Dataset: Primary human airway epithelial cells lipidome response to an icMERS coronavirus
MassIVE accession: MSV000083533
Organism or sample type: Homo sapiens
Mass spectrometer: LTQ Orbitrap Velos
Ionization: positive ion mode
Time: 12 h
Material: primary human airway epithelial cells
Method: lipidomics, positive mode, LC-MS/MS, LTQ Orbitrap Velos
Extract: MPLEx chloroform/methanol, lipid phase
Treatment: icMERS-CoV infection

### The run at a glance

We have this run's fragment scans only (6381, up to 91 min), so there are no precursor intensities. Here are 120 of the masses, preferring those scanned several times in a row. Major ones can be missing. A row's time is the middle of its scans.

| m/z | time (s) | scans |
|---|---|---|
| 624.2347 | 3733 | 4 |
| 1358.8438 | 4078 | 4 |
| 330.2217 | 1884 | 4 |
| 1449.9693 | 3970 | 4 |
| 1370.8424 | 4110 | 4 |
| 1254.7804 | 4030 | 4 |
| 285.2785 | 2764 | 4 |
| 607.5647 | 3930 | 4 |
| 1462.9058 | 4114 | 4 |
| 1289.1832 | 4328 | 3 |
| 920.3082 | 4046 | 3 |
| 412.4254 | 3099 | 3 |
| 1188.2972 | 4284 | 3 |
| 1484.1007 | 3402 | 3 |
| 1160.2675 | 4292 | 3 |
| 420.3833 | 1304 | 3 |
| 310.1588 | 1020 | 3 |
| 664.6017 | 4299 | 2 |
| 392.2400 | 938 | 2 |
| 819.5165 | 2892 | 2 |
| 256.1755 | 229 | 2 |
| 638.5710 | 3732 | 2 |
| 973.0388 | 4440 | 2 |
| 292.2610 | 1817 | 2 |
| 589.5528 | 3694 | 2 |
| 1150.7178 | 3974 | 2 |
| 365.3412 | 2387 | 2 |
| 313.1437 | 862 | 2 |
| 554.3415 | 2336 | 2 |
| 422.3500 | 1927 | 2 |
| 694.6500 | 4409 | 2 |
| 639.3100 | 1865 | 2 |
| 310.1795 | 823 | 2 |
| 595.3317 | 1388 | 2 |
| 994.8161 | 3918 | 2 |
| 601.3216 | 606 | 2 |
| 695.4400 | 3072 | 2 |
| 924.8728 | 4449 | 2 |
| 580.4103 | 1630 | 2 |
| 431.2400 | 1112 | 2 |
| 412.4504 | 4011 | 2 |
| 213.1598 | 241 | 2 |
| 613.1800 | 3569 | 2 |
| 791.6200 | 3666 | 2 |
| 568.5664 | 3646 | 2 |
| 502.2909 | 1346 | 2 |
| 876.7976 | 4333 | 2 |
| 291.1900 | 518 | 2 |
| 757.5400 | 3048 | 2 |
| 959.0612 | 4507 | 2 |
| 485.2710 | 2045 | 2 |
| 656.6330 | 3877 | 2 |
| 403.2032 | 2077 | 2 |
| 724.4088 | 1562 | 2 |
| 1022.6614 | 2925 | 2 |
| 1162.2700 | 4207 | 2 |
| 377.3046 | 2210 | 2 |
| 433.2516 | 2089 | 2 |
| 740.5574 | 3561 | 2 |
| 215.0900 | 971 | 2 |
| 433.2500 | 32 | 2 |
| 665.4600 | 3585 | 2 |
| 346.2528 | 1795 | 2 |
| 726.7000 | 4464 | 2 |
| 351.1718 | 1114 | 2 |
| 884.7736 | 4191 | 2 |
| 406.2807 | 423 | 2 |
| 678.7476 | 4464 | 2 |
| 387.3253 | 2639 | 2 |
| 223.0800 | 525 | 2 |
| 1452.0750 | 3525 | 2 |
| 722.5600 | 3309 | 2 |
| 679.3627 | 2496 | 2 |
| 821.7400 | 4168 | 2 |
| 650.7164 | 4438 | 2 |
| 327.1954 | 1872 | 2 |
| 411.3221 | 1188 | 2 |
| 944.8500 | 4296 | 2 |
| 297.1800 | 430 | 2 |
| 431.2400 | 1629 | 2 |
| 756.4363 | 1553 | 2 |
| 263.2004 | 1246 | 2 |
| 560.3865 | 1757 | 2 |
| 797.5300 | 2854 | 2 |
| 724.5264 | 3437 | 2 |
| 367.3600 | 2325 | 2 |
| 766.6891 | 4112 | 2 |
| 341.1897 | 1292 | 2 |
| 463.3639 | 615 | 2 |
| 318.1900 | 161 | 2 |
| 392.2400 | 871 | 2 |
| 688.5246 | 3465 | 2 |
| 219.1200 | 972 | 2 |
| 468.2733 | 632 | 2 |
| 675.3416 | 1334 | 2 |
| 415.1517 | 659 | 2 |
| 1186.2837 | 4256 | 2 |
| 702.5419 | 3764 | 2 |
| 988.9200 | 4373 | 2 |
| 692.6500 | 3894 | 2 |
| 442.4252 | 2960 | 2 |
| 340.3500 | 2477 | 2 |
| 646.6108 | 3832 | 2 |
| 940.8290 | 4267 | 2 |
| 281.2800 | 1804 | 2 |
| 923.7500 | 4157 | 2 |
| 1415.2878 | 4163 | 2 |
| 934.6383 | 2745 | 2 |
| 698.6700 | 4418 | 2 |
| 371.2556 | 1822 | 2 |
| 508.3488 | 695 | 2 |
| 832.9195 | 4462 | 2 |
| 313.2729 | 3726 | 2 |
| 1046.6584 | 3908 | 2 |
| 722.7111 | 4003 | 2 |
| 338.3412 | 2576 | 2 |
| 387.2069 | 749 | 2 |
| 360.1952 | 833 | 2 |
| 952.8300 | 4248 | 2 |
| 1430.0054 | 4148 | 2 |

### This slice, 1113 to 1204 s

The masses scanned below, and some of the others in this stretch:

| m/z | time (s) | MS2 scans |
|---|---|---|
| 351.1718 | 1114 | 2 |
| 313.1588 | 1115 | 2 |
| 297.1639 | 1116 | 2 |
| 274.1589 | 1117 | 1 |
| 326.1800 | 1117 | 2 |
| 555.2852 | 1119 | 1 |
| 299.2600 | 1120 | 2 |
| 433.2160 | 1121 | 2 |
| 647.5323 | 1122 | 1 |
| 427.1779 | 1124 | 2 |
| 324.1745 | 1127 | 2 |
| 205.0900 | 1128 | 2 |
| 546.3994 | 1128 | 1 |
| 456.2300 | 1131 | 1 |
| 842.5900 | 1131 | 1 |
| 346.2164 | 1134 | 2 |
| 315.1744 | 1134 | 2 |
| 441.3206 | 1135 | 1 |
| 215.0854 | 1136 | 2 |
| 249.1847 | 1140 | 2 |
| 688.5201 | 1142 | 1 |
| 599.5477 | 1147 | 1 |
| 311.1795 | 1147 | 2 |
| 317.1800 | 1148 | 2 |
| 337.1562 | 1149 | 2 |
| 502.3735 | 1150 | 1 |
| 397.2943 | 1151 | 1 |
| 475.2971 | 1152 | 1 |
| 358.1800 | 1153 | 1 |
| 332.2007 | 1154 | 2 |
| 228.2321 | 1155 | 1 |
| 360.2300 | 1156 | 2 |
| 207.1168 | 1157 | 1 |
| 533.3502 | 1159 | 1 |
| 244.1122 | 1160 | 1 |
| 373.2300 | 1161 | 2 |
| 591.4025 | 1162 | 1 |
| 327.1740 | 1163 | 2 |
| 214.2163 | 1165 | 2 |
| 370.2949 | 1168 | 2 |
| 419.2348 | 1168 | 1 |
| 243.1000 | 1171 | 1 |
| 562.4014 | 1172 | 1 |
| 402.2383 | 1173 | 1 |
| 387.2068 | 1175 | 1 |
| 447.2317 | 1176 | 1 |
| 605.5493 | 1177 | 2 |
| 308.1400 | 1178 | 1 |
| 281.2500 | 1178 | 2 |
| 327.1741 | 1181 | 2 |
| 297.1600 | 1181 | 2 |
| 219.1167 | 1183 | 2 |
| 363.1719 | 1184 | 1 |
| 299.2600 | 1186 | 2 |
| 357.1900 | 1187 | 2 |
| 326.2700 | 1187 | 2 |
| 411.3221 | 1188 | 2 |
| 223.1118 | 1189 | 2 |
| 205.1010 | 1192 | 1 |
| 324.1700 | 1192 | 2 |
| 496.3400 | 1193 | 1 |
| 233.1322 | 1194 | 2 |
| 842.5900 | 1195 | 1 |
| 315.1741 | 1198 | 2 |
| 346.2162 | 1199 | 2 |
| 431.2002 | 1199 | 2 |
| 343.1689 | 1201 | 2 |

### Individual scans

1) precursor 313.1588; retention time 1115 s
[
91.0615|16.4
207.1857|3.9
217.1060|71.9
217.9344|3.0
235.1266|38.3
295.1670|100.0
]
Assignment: Best ion formula, uncertain: C23H21O+. This scan alone may not settle the call. Some main peaks are unassigned, so the spectrum may be mixed.

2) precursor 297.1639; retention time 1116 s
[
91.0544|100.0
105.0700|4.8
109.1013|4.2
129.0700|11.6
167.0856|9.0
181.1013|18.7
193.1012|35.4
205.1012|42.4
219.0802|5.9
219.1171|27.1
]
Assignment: Ion formula C23H21+; adduct and structure open.
Assigned peaks: 91.0544 C7H7+ | 105.0700 C8H9+ (loss of C15H12) | 109.1013 C8H13+ (loss of C15H8) | 129.0700 C10H9+ (loss of C13H12) | 167.0856 C13H11+ (loss of C10H10) | 181.1013 C14H13+ (loss of C9H8) | 193.1012 C15H13+ (loss of C8H8) | 205.1012 C16H13+ (loss of C7H8) | 219.1171 C17H15+ (loss of C6H6)

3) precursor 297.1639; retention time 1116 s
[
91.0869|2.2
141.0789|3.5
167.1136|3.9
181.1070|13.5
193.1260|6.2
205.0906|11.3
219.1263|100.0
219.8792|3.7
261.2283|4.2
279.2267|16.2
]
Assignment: Ion formula C23H21+; adduct and structure open. This scan alone may not settle the call. Some main peaks are unassigned, so the spectrum may be mixed.

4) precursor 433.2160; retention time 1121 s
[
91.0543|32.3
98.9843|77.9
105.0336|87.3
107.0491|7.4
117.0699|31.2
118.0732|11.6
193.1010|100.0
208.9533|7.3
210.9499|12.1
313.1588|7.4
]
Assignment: By mass alone: 117.0699 C9H9+, 91.0543 C7H7+.

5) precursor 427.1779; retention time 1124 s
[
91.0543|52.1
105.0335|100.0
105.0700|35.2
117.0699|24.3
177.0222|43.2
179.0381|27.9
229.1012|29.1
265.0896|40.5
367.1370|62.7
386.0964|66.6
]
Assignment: By mass alone: 117.0699 C9H9+, 105.0700 C8H9+, 91.0543 C7H7+.

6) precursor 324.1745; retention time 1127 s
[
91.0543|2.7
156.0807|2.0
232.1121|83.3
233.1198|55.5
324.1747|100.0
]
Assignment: Ion formula C24H22N+; adduct and structure open.
Assigned peaks: 232.1121 C17H14N+ (loss of C7H8) | 233.1198 C17H15N+• | 324.1747 precursor

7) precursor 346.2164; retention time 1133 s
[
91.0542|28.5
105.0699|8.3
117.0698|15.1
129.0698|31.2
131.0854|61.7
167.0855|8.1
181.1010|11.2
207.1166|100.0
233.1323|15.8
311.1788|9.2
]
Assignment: Best ion formula, uncertain: C24H28NO+.
Assigned peaks: 91.0542 C7H7+ | 105.0699 C8H9+ | 117.0698 C9H9+ | 129.0698 C10H9+ | 131.0854 C10H11+ | 167.0855 C13H11+ (loss of C11H17NO) | 181.1010 C14H13+ (loss of C10H15NO) | 207.1166 C16H15+ (loss of C8H13NO) | 233.1323 C18H17+ (loss of C6H11NO) | 311.1788 C24H23+ (loss of H2O + NH3)

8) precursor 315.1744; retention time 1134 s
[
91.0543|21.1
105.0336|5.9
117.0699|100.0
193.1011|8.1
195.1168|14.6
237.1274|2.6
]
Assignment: Best ion formula, uncertain: C23H23O+.
Assigned peaks: 91.0543 C7H7+ | 105.0336 C7H5O+ | 117.0699 C9H9+ (loss of C14H14O) | 193.1011 C15H13+ (loss of C8H10O) | 195.1168 C15H15+ (loss of C8H8O)

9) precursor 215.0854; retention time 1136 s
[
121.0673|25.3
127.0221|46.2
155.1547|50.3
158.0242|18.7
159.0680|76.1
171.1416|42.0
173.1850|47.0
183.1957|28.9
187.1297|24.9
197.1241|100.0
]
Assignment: Unknown.

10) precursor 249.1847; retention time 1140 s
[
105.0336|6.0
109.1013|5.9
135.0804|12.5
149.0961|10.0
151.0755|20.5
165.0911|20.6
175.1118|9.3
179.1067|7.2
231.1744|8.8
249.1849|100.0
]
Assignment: Ion C16H25O2+, likely [M+H]+ of C16H24O2; structure open.
Assigned peaks: 105.0336 C7H5O+ (loss of C9H20O) | 109.1013 C8H13+ (loss of C8H12O2) | 135.0804 C9H11O+ (loss of C7H14O) | 149.0961 C10H13O+ (loss of C6H12O) | 151.0755 C9H11O2+ (loss of C7H14) | 165.0911 C10H13O2+ (loss of C6H12) | 175.1118 C12H15O+ (loss of C4H10O) | 179.1067 C11H15O2+ (loss of C5H10) | 231.1744 C16H23O+ (loss of H2O) | 249.1849 precursor

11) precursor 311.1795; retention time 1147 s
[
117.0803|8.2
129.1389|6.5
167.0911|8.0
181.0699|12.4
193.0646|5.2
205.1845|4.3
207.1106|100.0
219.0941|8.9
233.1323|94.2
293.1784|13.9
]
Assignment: Mass differences fit C6H6 to 233.1323. By mass alone: 129.1389 C7H17N2+.

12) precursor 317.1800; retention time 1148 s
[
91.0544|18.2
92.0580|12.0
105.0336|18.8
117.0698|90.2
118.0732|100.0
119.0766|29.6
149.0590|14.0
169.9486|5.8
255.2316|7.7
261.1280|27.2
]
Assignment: By mass alone: 117.0698 C9H9+, 91.0544 C7H7+.

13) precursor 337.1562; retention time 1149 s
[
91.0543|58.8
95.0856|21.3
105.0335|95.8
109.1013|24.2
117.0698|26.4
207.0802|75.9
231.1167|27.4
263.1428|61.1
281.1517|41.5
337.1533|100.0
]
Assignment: Formula candidates: C20H21N2O3+ 0.24. By mass alone: 117.0698 C9H9+, 109.1013 C8H13+, 95.0856 C7H11+, 91.0543 C7H7+.

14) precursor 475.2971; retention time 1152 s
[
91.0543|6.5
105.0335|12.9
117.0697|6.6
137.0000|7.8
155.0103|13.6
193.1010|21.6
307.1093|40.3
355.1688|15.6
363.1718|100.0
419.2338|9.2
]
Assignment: Ion C28H44O4P+, likely [M+H]+ of C28H43O4P; structure open. Likely class: Organic phosphoric acids and derivatives.
Candidates for C28H43O4P [M+H]+, with the chance of each: CC(C)(C)CC(C)(C)c1ccc(OP(=O)(O)Oc2ccc(C(C)(C)CC(C)(C)C)cc2)cc1 (31%) | bis(2,4-ditert-butylphenyl) hydrogen phosphate, CC(C)(C)c1ccc(OP(=O)(O)Oc2ccc(C(C)(C)C)cc2C(C)(C)C)c(C(C)(C)C)c1 (17%) | CC(C)(C)CC(C)(C)c1ccccc1OP(=O)(O)Oc1ccccc1C(C)(C)CC(C)(C)C (4%) | not listed (48%)
Assigned peaks: 91.0543 C7H7+ | 105.0335 C7H5O+ | 117.0697 C9H9+ | 137.0000 C3H6O4P+ | 193.1010 C15H13+ | 307.1093 C16H20O4P+ (loss of C12H24) | 363.1718 C20H28O4P+ (loss of C8H16) | 419.2338 C24H36O4P+ (loss of C4H8)

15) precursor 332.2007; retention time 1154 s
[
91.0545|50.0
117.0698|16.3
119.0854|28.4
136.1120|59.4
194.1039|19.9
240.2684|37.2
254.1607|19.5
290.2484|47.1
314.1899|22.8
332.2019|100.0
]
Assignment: Ion C23H26NO+, likely [M+H]+ of C23H25NO; structure open.

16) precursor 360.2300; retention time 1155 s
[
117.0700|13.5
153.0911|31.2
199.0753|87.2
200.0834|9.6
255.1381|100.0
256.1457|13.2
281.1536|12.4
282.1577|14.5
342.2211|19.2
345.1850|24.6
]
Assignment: Formula candidates: C18H35NO4P+ 0.19. Mass differences fit H2O to 342.2211. By mass alone: 117.0700 C9H9+.

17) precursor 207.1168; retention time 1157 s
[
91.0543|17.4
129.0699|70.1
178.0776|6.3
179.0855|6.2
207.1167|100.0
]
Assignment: Ion formula C16H15+; adduct and structure open.
Assigned peaks: 91.0543 C7H7+ (loss of C9H8) | 129.0699 C10H9+ (loss of C6H6) | 179.0855 C14H11+ (loss of C2H4) | 207.1167 precursor

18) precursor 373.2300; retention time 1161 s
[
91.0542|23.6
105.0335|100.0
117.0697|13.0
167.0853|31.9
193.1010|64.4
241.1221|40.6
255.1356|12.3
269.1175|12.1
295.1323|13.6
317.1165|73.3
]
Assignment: By mass alone: 117.0697 C9H9+, 91.0542 C7H7+.

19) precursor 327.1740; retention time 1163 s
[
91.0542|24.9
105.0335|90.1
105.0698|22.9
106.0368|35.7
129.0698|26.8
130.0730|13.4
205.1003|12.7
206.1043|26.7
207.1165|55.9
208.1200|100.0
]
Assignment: Ion C24H23O+, likely [M+H]+ of C24H22O; structure open. This scan alone may not settle the call.
Assigned peaks: 91.0542 C7H7+ | 105.0335 C7H5O+ | 105.0698 C8H9+ | 129.0698 C10H9+ (loss of C14H14O) | 205.1003 C16H13+ (loss of C8H10O) | 207.1165 C16H15+ (loss of C8H8O)

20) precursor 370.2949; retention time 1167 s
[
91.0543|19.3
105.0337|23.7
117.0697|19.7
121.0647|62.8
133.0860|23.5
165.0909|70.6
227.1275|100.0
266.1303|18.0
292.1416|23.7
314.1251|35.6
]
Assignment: Ion C21H40NO4+, likely [M+NH4]+ of C21H36O4; structure open.
Assigned peaks: 91.0543 C7H7+ | 105.0337 C7H5O+ | 117.0697 C9H9+ | 121.0647 C8H9O+ | 165.0909 C10H13O2+ | 227.1275 C12H19O4+ (loss of C9H21N)

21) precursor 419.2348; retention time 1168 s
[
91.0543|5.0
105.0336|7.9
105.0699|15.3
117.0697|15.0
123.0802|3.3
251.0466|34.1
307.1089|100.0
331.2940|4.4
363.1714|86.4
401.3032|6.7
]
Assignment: Ion C24H36O4P+, likely [M+H]+ of C24H35O4P; structure open. Likely class: Organic phosphoric acids and derivatives.
Candidates for C24H35O4P [M+H]+, with the chance of each: CC(C)(C)c1ccc(OP(=O)(O)Oc2ccccc2C(C)(C)C)c(C(C)(C)C)c1 (19%) | CC(C)(C)c1ccc(OP(=O)(O)Oc2ccc(C(C)(C)C)cc2C(C)(C)C)cc1 (in silico) (5%) | not listed (76%)
Assigned peaks: 91.0543 C7H7+ | 105.0336 C7H5O+ | 105.0699 C8H9+ | 117.0697 C9H9+ | 251.0466 C12H12O4P+ (loss of C12H24) | 307.1089 C16H20O4P+ (loss of C8H16) | 363.1714 C20H28O4P+ (loss of C4H8)

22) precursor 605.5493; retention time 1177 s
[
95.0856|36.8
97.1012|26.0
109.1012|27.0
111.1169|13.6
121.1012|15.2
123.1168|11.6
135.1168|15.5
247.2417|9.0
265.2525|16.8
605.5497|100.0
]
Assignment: Ion C39H73O4+, likely [M+H-H2O]+ of C39H74O5; structure open. Likely class: Glycerolipids.
Assigned peaks: 95.0856 C7H11+ | 97.1012 C7H13+ | 109.1012 C8H13+ | 111.1169 C8H15+ | 121.1012 C9H13+ | 123.1168 C9H15+ | 135.1168 C10H15+ | 247.2417 C18H31+ | 265.2525 C18H33O+ | 605.5497 precursor

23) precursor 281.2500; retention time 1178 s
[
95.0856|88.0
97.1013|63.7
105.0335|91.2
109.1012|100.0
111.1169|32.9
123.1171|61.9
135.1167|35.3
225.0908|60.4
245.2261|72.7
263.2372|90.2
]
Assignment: Unknown.

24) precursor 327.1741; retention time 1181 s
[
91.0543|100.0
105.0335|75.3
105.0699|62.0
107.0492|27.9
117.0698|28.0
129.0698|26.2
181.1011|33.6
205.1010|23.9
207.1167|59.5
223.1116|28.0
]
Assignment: Ion formula C24H23O+; adduct and structure open.
Assigned peaks: 91.0543 C7H7+ | 105.0335 C7H5O+ | 105.0699 C8H9+ | 107.0492 C7H7O+ | 117.0698 C9H9+ | 129.0698 C10H9+ (loss of C14H14O) | 181.1011 C14H13+ (loss of C10H10O) | 205.1010 C16H13+ (loss of C8H10O) | 207.1167 C16H15+ (loss of C8H8O) | 223.1116 C16H15O+ (loss of C8H8)

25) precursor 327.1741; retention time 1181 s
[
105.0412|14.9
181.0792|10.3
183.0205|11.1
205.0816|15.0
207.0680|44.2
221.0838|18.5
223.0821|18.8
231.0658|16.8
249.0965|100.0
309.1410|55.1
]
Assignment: Ion formula C24H23O+; adduct and structure open. This scan alone may not settle the call. Some main peaks are unassigned, so the spectrum may be mixed.

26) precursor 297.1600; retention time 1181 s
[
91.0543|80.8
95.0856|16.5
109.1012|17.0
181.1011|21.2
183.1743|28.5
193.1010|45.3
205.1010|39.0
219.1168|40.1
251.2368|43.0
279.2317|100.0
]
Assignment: By mass alone: 109.1012 C8H13+, 95.0856 C7H11+, 91.0543 C7H7+.

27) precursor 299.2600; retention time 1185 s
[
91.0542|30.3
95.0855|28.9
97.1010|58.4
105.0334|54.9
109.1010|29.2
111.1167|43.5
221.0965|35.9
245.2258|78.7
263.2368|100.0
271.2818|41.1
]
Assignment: Ion formula C18H35O3+; adduct and structure open.
Assigned peaks: 91.0542 C7H7+ | 95.0855 C7H11+ | 97.1010 C7H13+ | 109.1010 C8H13+ (loss of C10H22O3) | 111.1167 C8H15+ (loss of C10H20O3) | 245.2258 C18H29+ (loss of 3 H2O) | 263.2368 C18H31O+ (loss of 2 H2O)

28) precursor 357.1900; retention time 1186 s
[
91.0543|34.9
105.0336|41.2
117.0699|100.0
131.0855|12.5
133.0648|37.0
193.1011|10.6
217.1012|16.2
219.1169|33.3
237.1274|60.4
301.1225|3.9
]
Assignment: Formula candidates: C18H29O7+ 0.41. By mass alone: 131.0855 C10H11+, 117.0699 C9H9+, 91.0543 C7H7+.

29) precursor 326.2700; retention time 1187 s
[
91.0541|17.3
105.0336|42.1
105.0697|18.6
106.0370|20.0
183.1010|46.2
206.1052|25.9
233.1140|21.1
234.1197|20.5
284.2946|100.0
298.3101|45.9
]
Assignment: By mass alone: 105.0697 C8H9+, 91.0541 C7H7+.

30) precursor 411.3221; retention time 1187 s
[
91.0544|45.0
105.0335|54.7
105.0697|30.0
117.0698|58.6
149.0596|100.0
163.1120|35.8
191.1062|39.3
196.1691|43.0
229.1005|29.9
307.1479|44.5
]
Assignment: By mass alone: 163.1120 C11H15O+, 117.0698 C9H9+, 105.0697 C8H9+, 91.0544 C7H7+.

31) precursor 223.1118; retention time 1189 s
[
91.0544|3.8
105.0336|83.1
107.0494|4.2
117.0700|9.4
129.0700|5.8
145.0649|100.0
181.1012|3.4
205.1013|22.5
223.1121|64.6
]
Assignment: Ion C16H15O+, likely [M+H]+ of C16H14O; structure open.
Assigned peaks: 105.0336 C7H5O+ (loss of C9H10) | 107.0494 C7H7O+ (loss of C9H8) | 117.0700 C9H9+ (loss of C7H6O) | 129.0700 C10H9+ (loss of C6H6O) | 145.0649 C10H9O+ (loss of C6H6) | 205.1013 C16H13+ (loss of H2O) | 223.1121 precursor

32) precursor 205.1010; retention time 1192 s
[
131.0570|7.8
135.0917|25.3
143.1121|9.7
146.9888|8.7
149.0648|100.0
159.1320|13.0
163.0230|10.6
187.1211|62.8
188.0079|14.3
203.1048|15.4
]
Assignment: Best ion formula, uncertain: C16H13+. May be an in-source fragment. Some main peaks are unassigned, so the spectrum may be mixed.

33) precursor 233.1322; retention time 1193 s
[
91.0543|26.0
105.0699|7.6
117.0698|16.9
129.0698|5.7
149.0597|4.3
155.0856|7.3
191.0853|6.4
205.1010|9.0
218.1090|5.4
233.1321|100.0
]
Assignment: Ion formula C18H17+; adduct and structure open.
Assigned peaks: 91.0543 C7H7+ (loss of C11H10) | 105.0699 C8H9+ (loss of C10H8) | 117.0698 C9H9+ (loss of C9H8) | 129.0698 C10H9+ (loss of C8H8) | 155.0856 C12H11+ (loss of C6H6) | 191.0853 C15H11+ (loss of C3H6) | 205.1010 C16H13+ (loss of C2H4) | 218.1090 C17H14+• | 233.1321 precursor

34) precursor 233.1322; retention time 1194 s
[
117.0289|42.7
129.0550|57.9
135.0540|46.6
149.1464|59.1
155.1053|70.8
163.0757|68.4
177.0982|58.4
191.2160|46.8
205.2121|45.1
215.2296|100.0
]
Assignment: Ion formula C18H17+; adduct and structure open. This scan alone may not settle the call. Some main peaks are unassigned, so the spectrum may be mixed.

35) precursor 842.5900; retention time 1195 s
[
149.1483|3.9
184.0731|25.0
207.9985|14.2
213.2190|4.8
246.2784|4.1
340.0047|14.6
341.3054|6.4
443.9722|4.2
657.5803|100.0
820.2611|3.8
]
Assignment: Lipid: PS 40:3 (C46H84NO10P, [M+H]+).
Assigned peaks: 341.3054 C21H41O3+ | 657.5803 C43H77O4+ (loss of C3H8NO6P)

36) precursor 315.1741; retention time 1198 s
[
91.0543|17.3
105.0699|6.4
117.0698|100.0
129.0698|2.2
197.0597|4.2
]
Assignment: Best ion formula, uncertain: C23H23O+.
Assigned peaks: 91.0543 C7H7+ | 105.0699 C8H9+ | 117.0698 C9H9+ (loss of C14H14O)

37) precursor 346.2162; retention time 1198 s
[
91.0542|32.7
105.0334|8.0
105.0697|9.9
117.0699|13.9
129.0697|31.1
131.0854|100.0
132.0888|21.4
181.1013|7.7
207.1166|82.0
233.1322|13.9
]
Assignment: Best ion formula, uncertain: C24H28NO+.
Assigned peaks: 91.0542 C7H7+ | 105.0334 C7H5O+ | 105.0697 C8H9+ | 117.0699 C9H9+ | 129.0697 C10H9+ | 131.0854 C10H11+ | 181.1013 C14H13+ (loss of C10H15NO) | 207.1166 C16H15+ (loss of C8H13NO) | 233.1322 C18H17+ (loss of C6H11NO)

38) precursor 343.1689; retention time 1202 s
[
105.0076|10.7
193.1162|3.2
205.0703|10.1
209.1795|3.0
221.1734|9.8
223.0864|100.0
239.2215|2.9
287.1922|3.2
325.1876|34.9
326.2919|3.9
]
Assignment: Best ion formula, uncertain: C24H23O2+. This scan alone may not settle the call. Some main peaks are unassigned, so the spectrum may be mixed.

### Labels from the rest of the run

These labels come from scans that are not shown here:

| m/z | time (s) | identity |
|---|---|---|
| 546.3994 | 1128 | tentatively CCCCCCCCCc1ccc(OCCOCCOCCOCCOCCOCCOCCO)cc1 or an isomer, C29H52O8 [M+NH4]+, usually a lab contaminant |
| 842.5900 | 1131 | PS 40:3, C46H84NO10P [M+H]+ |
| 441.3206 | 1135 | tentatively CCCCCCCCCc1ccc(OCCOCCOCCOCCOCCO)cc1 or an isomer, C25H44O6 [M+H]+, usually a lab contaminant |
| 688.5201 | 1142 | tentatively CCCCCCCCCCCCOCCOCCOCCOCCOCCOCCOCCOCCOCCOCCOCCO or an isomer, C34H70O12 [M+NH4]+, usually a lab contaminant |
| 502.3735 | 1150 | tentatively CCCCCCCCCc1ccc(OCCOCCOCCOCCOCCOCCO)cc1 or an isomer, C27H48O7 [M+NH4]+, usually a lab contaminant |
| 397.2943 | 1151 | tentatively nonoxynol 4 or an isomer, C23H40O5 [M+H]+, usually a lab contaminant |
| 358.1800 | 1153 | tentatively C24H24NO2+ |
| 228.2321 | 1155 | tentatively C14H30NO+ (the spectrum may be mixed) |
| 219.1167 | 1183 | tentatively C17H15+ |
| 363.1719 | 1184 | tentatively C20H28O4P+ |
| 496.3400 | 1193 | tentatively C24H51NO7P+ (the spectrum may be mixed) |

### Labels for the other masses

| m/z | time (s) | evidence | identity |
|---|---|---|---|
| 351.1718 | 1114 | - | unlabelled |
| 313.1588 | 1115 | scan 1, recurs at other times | tentatively C23H21O+ (the spectrum may be mixed) (perhaps background, or a peak's tail) |
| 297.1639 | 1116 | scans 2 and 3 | C23H21+ |
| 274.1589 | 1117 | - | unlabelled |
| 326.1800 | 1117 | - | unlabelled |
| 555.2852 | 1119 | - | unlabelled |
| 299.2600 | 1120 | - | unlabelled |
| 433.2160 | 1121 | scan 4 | unlabelled |
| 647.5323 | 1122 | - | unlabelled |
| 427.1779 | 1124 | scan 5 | unlabelled |
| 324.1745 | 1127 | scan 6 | C24H22N+ |
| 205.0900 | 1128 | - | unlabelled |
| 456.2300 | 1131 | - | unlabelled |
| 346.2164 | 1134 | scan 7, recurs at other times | tentatively C24H28NO+ (perhaps background, or a peak's tail) |
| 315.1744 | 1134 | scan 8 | tentatively C23H23O+ |
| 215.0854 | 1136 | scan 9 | unlabelled |
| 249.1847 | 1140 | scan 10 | probably C16H24O2 [M+H]+ |
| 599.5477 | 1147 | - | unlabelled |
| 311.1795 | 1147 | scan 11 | unlabelled |
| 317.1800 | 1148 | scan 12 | unlabelled |
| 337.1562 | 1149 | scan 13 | unlabelled |
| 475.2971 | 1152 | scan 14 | probably C28H43O4P [M+H]+ |
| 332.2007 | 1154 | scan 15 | probably C23H25NO [M+H]+ |
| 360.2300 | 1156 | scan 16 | unlabelled |
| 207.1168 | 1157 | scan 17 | C16H15+ |
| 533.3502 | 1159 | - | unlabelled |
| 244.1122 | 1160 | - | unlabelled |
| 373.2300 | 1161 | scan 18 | unlabelled |
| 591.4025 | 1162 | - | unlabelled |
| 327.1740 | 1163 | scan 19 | probably C24H22O [M+H]+ |
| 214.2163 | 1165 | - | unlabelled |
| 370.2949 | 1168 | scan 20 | probably C21H36O4 [M+NH4]+ |
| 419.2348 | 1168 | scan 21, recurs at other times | probably C24H35O4P [M+H]+ (perhaps background, or a peak's tail) |
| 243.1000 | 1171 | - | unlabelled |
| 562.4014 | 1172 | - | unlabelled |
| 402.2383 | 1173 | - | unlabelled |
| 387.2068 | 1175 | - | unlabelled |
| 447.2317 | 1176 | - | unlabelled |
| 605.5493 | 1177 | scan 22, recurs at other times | probably C39H74O5 [M+H-H2O]+ (perhaps background, or a peak's tail) |
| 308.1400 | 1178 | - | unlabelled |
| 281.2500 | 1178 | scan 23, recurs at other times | unlabelled (perhaps background, or a peak's tail) |
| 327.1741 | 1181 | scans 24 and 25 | C24H23O+ |
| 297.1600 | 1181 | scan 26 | unlabelled |
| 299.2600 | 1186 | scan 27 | C18H35O3+ |
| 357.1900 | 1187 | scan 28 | unlabelled |
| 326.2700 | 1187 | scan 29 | unlabelled |
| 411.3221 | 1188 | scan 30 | unlabelled |
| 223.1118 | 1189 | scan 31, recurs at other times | probably C16H14O [M+H]+ (perhaps background, or a peak's tail) |
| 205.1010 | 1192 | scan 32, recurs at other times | tentatively C16H13+ (the spectrum may be mixed) (perhaps background, or a peak's tail) |
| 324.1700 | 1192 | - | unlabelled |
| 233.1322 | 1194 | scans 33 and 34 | C18H17+ |
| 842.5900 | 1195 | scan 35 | PS 40:3, C46H84NO10P [M+H]+ |
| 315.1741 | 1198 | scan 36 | tentatively C23H23O+ |
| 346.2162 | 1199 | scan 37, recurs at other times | tentatively C24H28NO+ (perhaps background, or a peak's tail) |
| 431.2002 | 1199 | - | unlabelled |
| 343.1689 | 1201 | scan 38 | tentatively C24H23O2+ (the spectrum may be mixed) |